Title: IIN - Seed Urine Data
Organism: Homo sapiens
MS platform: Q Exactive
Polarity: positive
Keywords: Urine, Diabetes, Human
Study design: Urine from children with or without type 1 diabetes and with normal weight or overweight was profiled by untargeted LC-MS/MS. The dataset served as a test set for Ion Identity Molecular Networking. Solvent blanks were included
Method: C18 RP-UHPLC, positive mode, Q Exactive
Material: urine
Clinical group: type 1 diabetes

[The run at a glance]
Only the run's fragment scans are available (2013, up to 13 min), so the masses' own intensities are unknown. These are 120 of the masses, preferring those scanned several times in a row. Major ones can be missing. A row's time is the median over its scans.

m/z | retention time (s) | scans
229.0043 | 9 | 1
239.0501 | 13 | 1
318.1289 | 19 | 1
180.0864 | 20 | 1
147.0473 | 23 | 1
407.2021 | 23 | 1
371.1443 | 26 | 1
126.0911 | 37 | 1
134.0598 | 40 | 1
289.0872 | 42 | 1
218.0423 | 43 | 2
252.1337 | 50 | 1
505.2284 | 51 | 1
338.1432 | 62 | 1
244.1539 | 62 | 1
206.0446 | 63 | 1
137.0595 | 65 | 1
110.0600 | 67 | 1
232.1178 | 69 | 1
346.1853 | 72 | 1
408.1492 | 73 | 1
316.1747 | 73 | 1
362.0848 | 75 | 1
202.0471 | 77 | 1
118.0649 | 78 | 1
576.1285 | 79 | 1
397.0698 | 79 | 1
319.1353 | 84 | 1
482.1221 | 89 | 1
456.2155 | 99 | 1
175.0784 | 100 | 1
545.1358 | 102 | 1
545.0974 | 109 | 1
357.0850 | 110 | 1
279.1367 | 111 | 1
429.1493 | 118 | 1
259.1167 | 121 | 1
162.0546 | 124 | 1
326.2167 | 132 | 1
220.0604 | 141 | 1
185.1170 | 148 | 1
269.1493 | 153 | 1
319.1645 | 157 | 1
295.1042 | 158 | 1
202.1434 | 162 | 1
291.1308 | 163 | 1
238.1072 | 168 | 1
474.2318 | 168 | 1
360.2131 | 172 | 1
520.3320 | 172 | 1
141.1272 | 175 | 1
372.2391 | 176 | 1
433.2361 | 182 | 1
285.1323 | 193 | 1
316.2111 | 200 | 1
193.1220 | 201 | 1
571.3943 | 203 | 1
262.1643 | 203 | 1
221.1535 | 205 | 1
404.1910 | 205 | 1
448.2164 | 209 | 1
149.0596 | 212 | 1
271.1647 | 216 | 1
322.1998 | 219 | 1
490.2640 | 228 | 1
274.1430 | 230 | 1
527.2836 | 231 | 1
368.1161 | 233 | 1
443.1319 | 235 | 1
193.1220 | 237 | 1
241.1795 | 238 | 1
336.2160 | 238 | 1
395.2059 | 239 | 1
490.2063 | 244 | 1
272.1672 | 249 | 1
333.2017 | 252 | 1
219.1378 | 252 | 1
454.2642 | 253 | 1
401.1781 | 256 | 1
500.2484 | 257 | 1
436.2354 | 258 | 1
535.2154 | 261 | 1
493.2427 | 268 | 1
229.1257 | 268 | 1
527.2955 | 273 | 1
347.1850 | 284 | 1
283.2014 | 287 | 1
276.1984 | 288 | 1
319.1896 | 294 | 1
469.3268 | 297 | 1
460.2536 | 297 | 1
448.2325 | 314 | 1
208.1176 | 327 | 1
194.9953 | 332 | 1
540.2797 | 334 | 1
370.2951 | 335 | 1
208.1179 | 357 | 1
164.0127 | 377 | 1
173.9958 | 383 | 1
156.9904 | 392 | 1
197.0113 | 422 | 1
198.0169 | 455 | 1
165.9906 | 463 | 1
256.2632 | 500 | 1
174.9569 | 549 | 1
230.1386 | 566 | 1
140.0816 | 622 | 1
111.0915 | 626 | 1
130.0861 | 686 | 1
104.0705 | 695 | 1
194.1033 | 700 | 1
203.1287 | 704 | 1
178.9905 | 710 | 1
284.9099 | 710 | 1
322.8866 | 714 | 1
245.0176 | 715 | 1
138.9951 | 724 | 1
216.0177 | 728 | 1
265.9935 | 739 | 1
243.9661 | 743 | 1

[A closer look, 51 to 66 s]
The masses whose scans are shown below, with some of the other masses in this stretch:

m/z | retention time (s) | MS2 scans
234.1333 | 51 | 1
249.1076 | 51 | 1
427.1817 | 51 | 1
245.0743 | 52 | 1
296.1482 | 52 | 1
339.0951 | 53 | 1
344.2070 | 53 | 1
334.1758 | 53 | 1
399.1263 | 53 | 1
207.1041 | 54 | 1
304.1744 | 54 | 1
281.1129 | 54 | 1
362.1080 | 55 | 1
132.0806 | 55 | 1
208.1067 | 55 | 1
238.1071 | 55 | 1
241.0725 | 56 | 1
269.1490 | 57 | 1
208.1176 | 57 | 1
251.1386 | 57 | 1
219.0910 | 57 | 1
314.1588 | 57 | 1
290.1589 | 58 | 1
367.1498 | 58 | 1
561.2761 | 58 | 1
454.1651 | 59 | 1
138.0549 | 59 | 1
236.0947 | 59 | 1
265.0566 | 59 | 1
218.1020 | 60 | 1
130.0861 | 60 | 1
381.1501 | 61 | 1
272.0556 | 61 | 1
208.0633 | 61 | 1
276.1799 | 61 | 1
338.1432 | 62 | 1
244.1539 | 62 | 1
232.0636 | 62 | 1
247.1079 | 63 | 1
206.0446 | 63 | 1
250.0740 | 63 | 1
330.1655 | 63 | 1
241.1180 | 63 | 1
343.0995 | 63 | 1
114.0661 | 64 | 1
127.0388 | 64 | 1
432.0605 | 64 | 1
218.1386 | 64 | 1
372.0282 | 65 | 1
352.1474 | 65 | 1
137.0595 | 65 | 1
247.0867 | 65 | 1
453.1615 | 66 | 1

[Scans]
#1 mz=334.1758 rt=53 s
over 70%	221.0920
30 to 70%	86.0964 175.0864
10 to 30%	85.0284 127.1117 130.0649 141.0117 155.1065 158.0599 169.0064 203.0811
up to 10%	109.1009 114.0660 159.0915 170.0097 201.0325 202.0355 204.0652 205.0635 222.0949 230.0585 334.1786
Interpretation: Reads as calcium adduct ion (CaC11H31N2O5Na+). Estimated probability 0.54.

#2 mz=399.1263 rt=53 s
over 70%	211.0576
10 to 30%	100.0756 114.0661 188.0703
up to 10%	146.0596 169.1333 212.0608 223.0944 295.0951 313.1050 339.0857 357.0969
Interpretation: C20H20FN4O2S+ fits the precursor's mass; [M+H]+ of C20H19FN4O2S. Structure not assigned.
Peak formulas, by exact mass:
- 211.0576 C14H11S+
- 188.0703 C11H10NO2+
- 114.0661 C4H8N3O+
- 100.0756 C5H10NO+

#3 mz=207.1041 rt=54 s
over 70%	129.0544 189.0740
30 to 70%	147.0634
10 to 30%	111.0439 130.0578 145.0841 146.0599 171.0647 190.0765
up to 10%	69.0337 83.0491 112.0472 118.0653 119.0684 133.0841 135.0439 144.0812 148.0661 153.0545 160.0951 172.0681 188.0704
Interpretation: Unassigned.

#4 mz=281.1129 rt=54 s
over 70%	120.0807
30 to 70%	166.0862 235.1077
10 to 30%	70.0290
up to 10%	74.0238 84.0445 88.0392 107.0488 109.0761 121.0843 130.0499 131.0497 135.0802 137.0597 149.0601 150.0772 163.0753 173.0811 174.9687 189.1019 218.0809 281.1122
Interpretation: Tentatively beta-aspartyl-phenylalanine, NC(CC(=O)NC(Cc1ccccc1)C(=O)O)C(=O)O (C13H16N2O5, [M+H]+). Estimated probability 0.61.
Peak formulas, by exact mass:
- 281.1122 precursor
- 235.1077 C12H15N2O3+ (loss of CH2O2)
- 218.0809 C12H12NO3+ (loss of CH5NO2)
- 173.0811 C8H13O4+
- 166.0862 C9H12NO2+
- 130.0499 C5H8NO3+
- 120.0807 C8H10N+
- 74.0238 C2H4NO2+
- 70.0290 C3H4NO+
Chance of each structure for C13H16N2O5 [M+H]+:
- beta-aspartyl-phenylalanine, NC(CC(=O)NC(Cc1ccccc1)C(=O)O)C(=O)O 61%
- Asp-Phe, NC(CC(=O)O)C(=O)NC(Cc1ccccc1)C(=O)O 5%
- something else 34%

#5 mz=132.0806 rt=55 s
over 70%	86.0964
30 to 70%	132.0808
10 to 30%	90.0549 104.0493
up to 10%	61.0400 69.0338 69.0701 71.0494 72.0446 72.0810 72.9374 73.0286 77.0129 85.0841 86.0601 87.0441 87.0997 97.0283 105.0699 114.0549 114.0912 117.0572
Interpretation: Best ion formula, uncertain: C9H10N+.

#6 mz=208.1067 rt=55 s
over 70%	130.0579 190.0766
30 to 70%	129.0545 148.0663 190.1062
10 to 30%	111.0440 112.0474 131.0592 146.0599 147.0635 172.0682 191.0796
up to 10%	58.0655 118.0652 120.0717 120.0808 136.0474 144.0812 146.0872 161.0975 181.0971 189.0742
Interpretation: Low-mass fragments fit 129.0545 C6H9O3+, 120.0808 C8H10N+, 118.0652 C8H8N+, 111.0440 C6H7O2+, 58.0655 C3H8N+.

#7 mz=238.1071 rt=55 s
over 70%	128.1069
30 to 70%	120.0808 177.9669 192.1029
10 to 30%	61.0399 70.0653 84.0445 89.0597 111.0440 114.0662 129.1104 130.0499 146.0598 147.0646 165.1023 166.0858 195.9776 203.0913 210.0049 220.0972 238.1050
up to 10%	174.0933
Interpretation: Likely formula C12H15NO4 ([M+H]+, ion C12H16NO4+).

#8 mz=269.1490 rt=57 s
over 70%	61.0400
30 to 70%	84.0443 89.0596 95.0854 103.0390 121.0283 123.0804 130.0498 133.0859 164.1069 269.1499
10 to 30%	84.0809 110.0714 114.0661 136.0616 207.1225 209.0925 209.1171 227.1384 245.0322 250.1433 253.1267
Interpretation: Likely formula C13H20N2O4 ([M+H]+, ion C13H21N2O4+). Estimated probability 0.87. Likely class: Carboxylic acids and derivatives.
Peak formulas, by exact mass:
- 269.1499 precursor
- 227.1384 C11H19N2O3+ (loss of C2H2O)
- 209.1171 C12H17O3+ (loss of CH4N2O)
- 209.0925 C10H13N2O3+ (loss of C3H8O)
- 164.1069 C10H14NO+
- 133.0859 C6H13O3+
- 130.0498 C5H8NO3+
- 123.0804 C8H11O+
- 121.0283 C7H5O2+
- 103.0390 C4H7O3+
- 95.0854 C7H11+
- 89.0596 C4H9O2+
- 84.0809 C5H10N+
- 84.0443 C4H6NO+

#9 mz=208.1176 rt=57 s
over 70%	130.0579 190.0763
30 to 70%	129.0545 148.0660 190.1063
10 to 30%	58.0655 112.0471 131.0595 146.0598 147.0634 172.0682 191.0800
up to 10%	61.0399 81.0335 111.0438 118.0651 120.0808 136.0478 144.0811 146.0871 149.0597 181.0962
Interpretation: The ion is C8H18NO5+. This ion alone may not settle the call. Much of the strong signal is not assigned to this ion.

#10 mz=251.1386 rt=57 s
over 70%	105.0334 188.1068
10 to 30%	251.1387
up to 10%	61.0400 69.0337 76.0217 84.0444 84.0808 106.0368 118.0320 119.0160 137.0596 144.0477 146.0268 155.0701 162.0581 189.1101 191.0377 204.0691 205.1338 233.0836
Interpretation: Likely 2-amino-6-(phenylformamido)hexanoic acid, NC(CCCCNC(=O)c1ccccc1)C(=O)O (C13H18N2O3, [M+H]+). Estimated probability 0.72.
Peak formulas, by exact mass:
- 251.1387 precursor
- 188.1068 C12H14NO+ (loss of CH5NO2)
- 137.0596 C8H9O2+
- 105.0334 C7H5O+ benzoyl
- 84.0808 C5H10N+
Chance of each structure for C13H18N2O3 [M+H]+:
- 2-amino-6-(phenylformamido)hexanoic acid, NC(CCCCNC(=O)c1ccccc1)C(=O)O 72%
- 6-amino-2-benzamidohexanoic acid, NCCCCC(NC(=O)c1ccccc1)C(=O)O 5%
- something else 23%

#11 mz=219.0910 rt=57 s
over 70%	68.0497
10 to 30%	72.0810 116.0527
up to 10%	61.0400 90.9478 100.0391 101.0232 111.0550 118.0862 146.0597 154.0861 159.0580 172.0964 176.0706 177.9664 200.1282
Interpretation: Candidate ion formulas, none certain: C15H11N2+, score 0.16. Low-mass fragments fit 154.0861 C8H12NO2+, 72.0810 C4H10N+, 68.0497 C4H6N+.

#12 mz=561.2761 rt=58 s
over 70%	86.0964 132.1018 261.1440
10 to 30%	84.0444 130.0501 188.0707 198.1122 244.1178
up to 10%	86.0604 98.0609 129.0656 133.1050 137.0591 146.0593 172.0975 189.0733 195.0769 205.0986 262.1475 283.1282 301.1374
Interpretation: Low-mass fragments fit 132.1018 C6H14NO2+, 130.0501 C5H8NO3+, 86.0964 C5H12N+, 84.0444 C4H6NO+. Possible markers: 86.0964 (leucine or isoleucine immonium), 84.0444 (glutamate or glutamine fragment).

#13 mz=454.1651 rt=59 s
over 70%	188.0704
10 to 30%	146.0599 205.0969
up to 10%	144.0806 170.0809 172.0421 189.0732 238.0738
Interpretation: Best ion formula, uncertain: C19H25N4O9+. What was isolated is the M+1 isotope of that ion. Estimated probability 0.55.

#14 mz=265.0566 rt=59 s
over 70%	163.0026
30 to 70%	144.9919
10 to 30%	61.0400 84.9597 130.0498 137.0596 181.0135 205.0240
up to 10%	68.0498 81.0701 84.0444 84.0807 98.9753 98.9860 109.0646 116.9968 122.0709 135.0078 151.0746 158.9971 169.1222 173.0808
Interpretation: Low-mass fragments fit 173.0808 C8H13O4+, 130.0498 C5H8NO3+, 122.0709 C6H8N3+, 109.0646 C7H9O+, 84.0807 C5H10N+, 84.0444 C4H6NO+, 68.0498 C4H6N+.

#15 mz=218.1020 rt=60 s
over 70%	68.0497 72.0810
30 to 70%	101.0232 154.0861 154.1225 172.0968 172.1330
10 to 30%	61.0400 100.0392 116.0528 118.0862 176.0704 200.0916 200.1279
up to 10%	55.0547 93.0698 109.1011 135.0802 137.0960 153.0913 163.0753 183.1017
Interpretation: Tentatively 2-(3-carboxypropanoylamino)-3-methylbutanoic acid, CC(C)C(NC(=O)CCC(=O)O)C(=O)O (C9H15NO5, [M+H]+). Estimated probability 0.68.
Peak formulas, by exact mass:
- 200.0916 C9H14NO4+ (loss of H2O)
- 172.0968 C8H14NO3+ (loss of CH2O2)
- 154.0861 C8H12NO2+ (loss of CH2O2 + H2O)
- 118.0862 C5H12NO2+
- 109.1011 C8H13+
- 101.0232 C4H5O3+
- 100.0392 C4H6NO2+
- 93.0698 C7H9+
- 72.0810 C4H10N+
- 68.0497 C4H6N+
- 55.0547 C4H7+
Chance of each structure for C9H15NO5 [M+H]+:
- 2-(3-carboxypropanoylamino)-3-methylbutanoic acid, CC(C)C(NC(=O)CCC(=O)O)C(=O)O 68%
- N-(3-carboxypropanoyl)-norvaline, CCCC(NC(=O)CCC(=O)O)C(=O)O 4%
- something else 28%

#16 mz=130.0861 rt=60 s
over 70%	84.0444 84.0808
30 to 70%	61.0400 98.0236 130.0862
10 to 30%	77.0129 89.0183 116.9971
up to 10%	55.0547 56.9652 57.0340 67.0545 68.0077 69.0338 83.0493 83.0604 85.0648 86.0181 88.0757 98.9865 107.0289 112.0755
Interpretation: Likely formula C6H11NO2 ([M+H]+, ion C6H12NO2+). Estimated probability 0.80.
Peak formulas, by exact mass:
- 130.0862 precursor
- 112.0755 C6H10NO+ (loss of H2O)
- 88.0757 C4H10NO+ (loss of C2H2O)
- 85.0648 C5H9O+ (loss of CH3NO)
- 84.0808 C5H10N+ (loss of CH2O2)
- 84.0444 C4H6NO+ (loss of C2H6O)
- 83.0493 C5H7O+ (loss of CH5NO)
- 69.0338 C4H5O+ (loss of C2H7NO)
- 67.0545 C5H7+ (loss of CH5NO2)
- 57.0340 C3H5O+ (loss of C3H7NO)
- 55.0547 C4H7+ (loss of C2H5NO2)

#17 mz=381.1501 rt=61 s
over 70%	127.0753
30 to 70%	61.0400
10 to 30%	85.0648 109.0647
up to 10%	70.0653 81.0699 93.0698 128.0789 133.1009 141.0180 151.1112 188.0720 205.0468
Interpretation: Candidate ion formulas, none certain: C14H25N2O10+, score 0.70. The first would be C14H24N2O10 as [M+H]+. Under C14H25N2O10+: fragment formulas: 141.0180 C6H5O4+, 127.0753 C7H11O2+, 109.0647 C7H9O+, 85.0648 C5H9O+, 81.0699 C6H9+, 70.0653 C4H8N+.

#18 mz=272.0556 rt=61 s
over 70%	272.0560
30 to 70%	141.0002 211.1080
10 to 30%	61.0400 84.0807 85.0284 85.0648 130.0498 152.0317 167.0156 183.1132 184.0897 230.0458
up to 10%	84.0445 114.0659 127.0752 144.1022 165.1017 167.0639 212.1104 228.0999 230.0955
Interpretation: Likely formula C9H15NO5S ([M+Na]+, ion C9H15NNaO5S+). A better scan would help confirm this. Estimated probability 0.75.
Peak formulas, by exact mass:
- 272.0560 precursor
- 230.0458 C7H13NNaO4S+ (loss of C2H2O)
- 167.0156 C8H7O2S+
- 152.0317 C5H7NNaO3+
- 144.1022 C7H14NO2+
- 141.0002 C6H5O2S+
- 130.0498 C5H8NO3+
- 127.0752 C7H11O2+
- 85.0648 C5H9O+
- 85.0284 C4H5O2+
- 84.0807 C5H10N+
- 84.0445 C4H6NO+

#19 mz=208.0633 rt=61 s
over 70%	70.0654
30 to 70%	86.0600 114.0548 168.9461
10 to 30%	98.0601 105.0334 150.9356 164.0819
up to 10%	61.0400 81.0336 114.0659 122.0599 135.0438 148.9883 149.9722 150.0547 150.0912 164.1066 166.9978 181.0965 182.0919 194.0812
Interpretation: Likely formula C7H13NO4S ([M+H]+, ion C7H14NO4S+). Estimated probability 0.74.
Peak formulas, by exact mass:
- 122.0599 C7H8NO+
- 114.0548 C5H8NO2+ (loss of C2H6O2S)
- 105.0334 C7H5O+
- 98.0601 C5H8NO+
- 86.0600 C4H8NO+
- 81.0336 C5H5O+
- 70.0654 C4H8N+

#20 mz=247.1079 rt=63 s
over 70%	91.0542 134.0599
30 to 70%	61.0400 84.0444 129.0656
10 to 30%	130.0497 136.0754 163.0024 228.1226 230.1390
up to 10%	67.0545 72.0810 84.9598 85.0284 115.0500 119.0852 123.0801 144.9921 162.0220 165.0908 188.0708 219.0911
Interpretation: Likely formula C13H14N2O3 ([M+H]+, ion C13H15N2O3+). Estimated probability 0.76.
Peak formulas, by exact mass:
- 188.0708 C11H10NO2+ (loss of C2H5NO)
- 165.0908 C10H13O2+ (loss of C3H2N2O)
- 136.0754 C8H10NO+
- 134.0599 C8H8NO+
- 130.0497 C5H8NO3+
- 129.0656 C5H9N2O2+
- 123.0801 C8H11O+
- 119.0852 C9H11+
- 115.0500 C4H7N2O2+
- 91.0542 C7H7+
- 85.0284 C4H5O2+
- 84.0444 C4H6NO+
- 72.0810 C4H10N+
- 67.0545 C5H7+
Chance of each structure:
- Antineoplaston A10, O=C1CCC(NC(=O)Cc2ccccc2)C(=O)N1 as [M+H]+ 17%
- Phenylacetylglutamine, NC(=O)CCC(NC(=O)Cc1ccccc1)C(=O)O as [M+H-H2O]+ 13%
- something else 70%

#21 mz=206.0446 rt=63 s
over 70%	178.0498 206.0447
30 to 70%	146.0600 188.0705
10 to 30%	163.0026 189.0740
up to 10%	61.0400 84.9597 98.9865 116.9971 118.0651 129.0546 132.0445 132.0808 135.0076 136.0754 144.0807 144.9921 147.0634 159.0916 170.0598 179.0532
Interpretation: Likely xanthurenic acid, O=C(O)c1cc(O)c2cccc(O)c2n1 (C10H7NO4, [M+H]+). Estimated probability 0.74. Likely class: Quinolines and derivatives.
Peak formulas, by exact mass:
- 206.0447 precursor
- 178.0498 C9H8NO3+ (loss of CO)
- 118.0651 C8H8N+ (loss of C2O4)
Chance of each structure for C10H7NO4 [M+H]+:
- xanthurenic acid, O=C(O)c1cc(O)c2cccc(O)c2n1 74%
- something else 26%

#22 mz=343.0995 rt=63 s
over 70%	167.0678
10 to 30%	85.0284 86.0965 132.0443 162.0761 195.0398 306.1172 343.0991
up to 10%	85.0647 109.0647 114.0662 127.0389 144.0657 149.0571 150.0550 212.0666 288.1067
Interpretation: Neutral losses: C6H8O6 to 167.0678. Low-mass fragments fit 162.0761 C6H12NO4+, 86.0965 C5H12N+, 85.0284 C4H5O2+.

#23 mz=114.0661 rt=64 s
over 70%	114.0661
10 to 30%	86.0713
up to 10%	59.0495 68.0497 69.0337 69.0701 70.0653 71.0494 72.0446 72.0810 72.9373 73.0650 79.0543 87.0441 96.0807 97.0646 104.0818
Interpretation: Tentatively Creatinine, CN1CC(=O)NC1=N (C4H7N3O, [M+H]+). Estimated probability 0.52.
Peak formulas, by exact mass:
- 114.0661 precursor
- 86.0713 C3H8N3+ (loss of CO)
- 72.0446 C3H6NO+ (loss of CH2N2)
- 59.0495 C3H7O+ (loss of CHN3)
Chance of each structure:
- Creatinine, CN1CC(=O)NC1=N as [M+H]+ 52%
- Creatine, CN(CC(=O)O)C(=N)N as [M+H-H2O]+ 7%
- something else 41%

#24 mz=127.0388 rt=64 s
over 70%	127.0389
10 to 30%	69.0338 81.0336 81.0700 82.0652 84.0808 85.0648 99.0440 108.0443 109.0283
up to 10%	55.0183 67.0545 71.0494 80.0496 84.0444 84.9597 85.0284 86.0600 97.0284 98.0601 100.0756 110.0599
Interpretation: Neutral losses: H2O to 109.0283, CO to 99.0440, CH2O2 to 81.0336. Low-mass fragments fit 109.0283 C6H5O2+, 99.0440 C5H7O2+, 97.0284 C5H5O2+, 85.0284 C4H5O2+, 81.0336 C5H5O+, 71.0494 C4H7O+, 69.0338 C4H5O+, 67.0545 C5H7+, 55.0183 C3H3O+.

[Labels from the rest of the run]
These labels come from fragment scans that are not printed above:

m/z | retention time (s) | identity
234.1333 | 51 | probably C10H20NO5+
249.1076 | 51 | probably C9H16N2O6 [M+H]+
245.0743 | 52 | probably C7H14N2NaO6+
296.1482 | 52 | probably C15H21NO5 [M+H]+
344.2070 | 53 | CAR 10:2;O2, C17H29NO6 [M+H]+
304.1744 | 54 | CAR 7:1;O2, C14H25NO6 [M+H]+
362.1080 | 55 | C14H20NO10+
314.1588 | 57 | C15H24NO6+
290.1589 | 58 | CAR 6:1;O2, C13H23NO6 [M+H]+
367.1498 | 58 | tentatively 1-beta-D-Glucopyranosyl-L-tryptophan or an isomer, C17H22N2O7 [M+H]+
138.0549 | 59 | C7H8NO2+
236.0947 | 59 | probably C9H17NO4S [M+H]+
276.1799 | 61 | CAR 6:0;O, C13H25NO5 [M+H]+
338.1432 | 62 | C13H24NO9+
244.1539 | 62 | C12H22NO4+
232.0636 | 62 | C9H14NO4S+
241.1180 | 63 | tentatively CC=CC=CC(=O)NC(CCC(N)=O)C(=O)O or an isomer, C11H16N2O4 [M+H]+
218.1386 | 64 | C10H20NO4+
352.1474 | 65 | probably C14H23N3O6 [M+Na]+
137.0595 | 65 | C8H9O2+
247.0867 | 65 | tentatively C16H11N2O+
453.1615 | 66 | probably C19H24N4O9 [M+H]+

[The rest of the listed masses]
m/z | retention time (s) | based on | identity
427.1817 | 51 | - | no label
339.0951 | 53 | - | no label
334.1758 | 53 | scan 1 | probably a calcium adduct ion
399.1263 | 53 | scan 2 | probably C20H19FN4O2S [M+H]+
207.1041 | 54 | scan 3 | no label
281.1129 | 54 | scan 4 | tentatively beta-aspartyl-phenylalanine, C13H16N2O5 [M+H]+
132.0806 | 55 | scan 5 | tentatively C9H10N+
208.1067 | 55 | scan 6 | no label
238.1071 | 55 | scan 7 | probably C12H15NO4 [M+H]+
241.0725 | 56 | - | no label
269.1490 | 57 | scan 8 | probably C13H20N2O4 [M+H]+
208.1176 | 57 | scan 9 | probably C8H18NO5+ (the spectrum may be mixed)
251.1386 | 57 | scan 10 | likely 2-amino-6-(phenylformamido)hexanoic acid, C13H18N2O3 [M+H]+
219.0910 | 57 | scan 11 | no label
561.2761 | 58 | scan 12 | no label
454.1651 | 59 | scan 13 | perhaps an isotope peak of C19H25N4O9+
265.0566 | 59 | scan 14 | no label
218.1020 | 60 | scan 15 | tentatively 2-(3-carboxypropanoylamino)-3-methylbutanoic acid, C9H15NO5 [M+H]+
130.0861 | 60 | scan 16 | probably C6H11NO2 [M+H]+
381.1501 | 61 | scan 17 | no label
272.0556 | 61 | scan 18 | probably C9H15NO5S [M+Na]+
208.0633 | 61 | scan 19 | probably C7H13NO4S [M+H]+
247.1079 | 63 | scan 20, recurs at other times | probably C13H14N2O3 [M+H]+ (perhaps background, or a peak's tail)
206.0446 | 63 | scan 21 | likely xanthurenic acid, C10H7NO4 [M+H]+
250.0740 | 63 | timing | probably [M+H]+ of the molecule that gives 272.0556 (C9H15NO5S)
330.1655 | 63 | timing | probably [M+H]+ of the molecule that gives 352.1474 (C14H23N3O6)
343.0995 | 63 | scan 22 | no label
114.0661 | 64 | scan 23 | tentatively Creatinine, C4H7N3O [M+H]+
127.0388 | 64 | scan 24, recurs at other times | no label (perhaps background, or a peak's tail)
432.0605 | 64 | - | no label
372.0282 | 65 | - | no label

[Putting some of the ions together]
- At 61 s, 2 masses probably come from one molecule, C9H15NO5S: 272.0556 [M+Na]+ and 250.0740 [M+H]+.
- At 65 s, 2 masses probably come from one molecule, C14H23N3O6: 352.1474 [M+Na]+ and 330.1655 [M+H]+.